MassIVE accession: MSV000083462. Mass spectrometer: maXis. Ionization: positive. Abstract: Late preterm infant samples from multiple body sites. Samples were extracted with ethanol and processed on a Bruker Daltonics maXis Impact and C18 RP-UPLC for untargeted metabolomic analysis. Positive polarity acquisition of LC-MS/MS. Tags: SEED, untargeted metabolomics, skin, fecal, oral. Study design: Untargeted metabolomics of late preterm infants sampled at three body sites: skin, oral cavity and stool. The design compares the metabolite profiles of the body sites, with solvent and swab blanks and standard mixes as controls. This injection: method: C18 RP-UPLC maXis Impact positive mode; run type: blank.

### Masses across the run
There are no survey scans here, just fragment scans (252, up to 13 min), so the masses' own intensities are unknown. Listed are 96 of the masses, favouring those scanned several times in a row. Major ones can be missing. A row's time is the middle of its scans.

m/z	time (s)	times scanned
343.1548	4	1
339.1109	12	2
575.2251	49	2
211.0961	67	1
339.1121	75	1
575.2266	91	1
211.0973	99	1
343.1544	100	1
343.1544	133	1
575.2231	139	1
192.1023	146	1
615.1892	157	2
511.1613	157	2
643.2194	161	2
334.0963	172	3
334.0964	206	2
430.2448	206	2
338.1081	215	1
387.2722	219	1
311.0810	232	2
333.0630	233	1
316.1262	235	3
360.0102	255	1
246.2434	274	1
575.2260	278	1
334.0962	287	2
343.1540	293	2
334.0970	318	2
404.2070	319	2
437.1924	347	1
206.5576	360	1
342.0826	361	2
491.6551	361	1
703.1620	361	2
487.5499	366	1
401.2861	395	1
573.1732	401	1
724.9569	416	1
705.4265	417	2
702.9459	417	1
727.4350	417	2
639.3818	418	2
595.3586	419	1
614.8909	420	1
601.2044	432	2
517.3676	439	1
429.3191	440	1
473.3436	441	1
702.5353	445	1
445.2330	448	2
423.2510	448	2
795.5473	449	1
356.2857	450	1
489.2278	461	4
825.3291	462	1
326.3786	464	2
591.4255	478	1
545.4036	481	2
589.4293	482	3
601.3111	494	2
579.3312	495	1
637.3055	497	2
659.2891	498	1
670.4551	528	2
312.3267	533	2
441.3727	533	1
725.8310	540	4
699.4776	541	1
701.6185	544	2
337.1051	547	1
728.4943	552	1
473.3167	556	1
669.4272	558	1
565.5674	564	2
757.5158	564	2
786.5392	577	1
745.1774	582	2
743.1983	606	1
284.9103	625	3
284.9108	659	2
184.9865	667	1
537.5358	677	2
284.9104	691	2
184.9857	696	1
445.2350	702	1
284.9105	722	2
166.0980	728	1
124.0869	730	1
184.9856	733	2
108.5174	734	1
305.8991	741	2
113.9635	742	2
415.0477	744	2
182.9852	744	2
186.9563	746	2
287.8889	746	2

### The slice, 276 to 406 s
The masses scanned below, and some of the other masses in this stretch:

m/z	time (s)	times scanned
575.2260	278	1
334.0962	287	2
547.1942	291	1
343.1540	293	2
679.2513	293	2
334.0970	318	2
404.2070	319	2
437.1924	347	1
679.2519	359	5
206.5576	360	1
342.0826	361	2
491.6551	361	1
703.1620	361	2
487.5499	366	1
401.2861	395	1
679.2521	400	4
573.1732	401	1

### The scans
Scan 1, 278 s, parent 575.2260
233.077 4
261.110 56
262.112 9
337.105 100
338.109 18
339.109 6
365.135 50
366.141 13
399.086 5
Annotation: Tentative composition C31H36NaO9+.
Fragment ions: 399.086 = C22H16NaO6+; 233.077 = C11H14NaO4+

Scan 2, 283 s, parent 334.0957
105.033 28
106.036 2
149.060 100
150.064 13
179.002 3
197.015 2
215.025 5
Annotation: No annotation.

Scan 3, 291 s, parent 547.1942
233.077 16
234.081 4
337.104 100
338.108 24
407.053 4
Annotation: Ranked ion formulas (unconfirmed): C26H31N2O11+ 0.09.

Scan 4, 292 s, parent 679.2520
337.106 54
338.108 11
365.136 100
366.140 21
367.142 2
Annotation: Ranked ion formulas (unconfirmed): C40H39O10+ 0.17.

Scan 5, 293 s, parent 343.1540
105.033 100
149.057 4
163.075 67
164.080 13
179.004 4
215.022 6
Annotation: Tentatively Di(propylene glycol) dibenzoate, CC(COCC(C)OC(=O)c1ccccc1)OC(=O)c1ccccc1 (C20H22O5, [M+H]+).
Fragment ions: 163.075 = C10H11O2+; 105.033 = C7H5O+
Structure candidates for C20H22O5 [M+H]+, most likely first: 0.60 Di(propylene glycol) dibenzoate, CC(COCC(C)OC(=O)c1ccccc1)OC(=O)c1ccccc1; 0.11 2-(2-benzoyloxypropoxy)propyl benzoate, CC(COC(=O)c1ccccc1)OCC(C)OC(=O)c1ccccc1; 0.10 3-(3-benzoyloxypropoxy)propyl benzoate, O=C(OCCCOCCCOC(=O)c1ccccc1)c1ccccc1; 0.09 2-(1-benzoyloxypropan-2-yloxy)propyl benzoate, CC(COC(=O)c1ccccc1)OC(C)COC(=O)c1ccccc1; 0.10 something else

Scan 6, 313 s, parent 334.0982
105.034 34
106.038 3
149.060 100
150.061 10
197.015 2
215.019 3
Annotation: No confident match or formula.

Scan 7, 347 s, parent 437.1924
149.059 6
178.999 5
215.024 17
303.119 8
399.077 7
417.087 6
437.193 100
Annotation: Tentative composition C24H30NaO6+. This scan alone may not settle the call.

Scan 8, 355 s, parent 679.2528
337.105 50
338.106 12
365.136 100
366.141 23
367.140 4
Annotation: Ranked ion formulas (unconfirmed): C40H39O10+ 0.14.

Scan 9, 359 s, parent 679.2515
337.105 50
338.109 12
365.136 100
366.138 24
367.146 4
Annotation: Ranked ion formulas (unconfirmed): C40H39O10+ 0.13.

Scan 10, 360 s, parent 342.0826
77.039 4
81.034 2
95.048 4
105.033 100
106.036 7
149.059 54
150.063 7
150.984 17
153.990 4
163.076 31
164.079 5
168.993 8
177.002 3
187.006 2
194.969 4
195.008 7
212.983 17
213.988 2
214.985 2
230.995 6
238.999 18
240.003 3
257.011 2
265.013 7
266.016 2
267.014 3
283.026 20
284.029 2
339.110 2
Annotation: Likely calcium adduct ion: CaC17H19N2OCl+.

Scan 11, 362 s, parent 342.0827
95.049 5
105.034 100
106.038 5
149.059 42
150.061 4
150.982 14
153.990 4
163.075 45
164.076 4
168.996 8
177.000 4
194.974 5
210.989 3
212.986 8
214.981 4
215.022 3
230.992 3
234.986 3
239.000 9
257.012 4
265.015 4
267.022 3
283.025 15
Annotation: Likely calcium adduct ion: CaC17H19N2OCl+.

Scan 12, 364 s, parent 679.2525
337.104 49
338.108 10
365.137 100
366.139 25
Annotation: Ranked ion formulas (unconfirmed): C40H39O10+ 0.14.

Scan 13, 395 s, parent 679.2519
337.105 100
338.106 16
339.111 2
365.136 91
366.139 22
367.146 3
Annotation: C38H40NaO10+; most likely C19H20O5 as [2M+Na]+. No structure assigned. This ion alone may not settle the call.

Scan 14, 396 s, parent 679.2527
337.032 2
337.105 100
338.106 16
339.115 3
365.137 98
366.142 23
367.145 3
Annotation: Ranked ion formulas (unconfirmed): C40H39O10+ 0.13.

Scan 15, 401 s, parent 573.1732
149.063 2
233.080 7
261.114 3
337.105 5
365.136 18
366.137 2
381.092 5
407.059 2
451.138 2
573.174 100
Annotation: C30H30NaO10+; most likely C30H30O10 as [M+Na]+. No structure assigned.
Fragment ions: 573.174 = C30H30NaO10+ (precursor); 381.092 = C19H18NaO7+; 261.114 = C15H17O4+
Structure candidates for C30H30O10 [M+Na]+, most likely first: 0.21 O=C(OCCOCCOC(=O)c1ccccc1C(=O)OCCOCCOC(=O)c1ccccc1)c1ccccc1 (in silico); 0.79 something else

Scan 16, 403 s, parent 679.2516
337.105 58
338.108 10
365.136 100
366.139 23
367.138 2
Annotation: Ranked ion formulas (unconfirmed): C40H39O10+ 0.14.

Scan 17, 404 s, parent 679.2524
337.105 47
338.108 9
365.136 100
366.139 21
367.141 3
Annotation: Ranked ion formulas (unconfirmed): C40H39O10+ 0.16.

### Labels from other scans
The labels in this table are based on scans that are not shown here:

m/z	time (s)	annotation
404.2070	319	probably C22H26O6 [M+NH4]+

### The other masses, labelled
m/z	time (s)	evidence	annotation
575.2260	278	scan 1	tentatively C31H36NaO9+
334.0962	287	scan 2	unlabelled
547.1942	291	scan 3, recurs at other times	unlabelled (perhaps background, or a peak's tail)
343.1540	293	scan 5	tentatively Di(propylene glycol) dibenzoate, C20H22O5 [M+H]+, usually a lab contaminant
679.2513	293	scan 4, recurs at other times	unlabelled (perhaps background, or a peak's tail)
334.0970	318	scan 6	unlabelled
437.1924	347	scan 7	tentatively C24H30NaO6+
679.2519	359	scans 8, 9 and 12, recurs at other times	unlabelled (perhaps background, or a peak's tail)
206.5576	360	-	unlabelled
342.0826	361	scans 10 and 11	probably a calcium adduct ion
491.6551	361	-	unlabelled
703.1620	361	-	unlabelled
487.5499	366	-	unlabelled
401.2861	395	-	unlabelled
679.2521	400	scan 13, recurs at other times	probably C19H20O5 [2M+Na]+ (perhaps background, or a peak's tail)
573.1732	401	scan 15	probably C30H30O10 [M+Na]+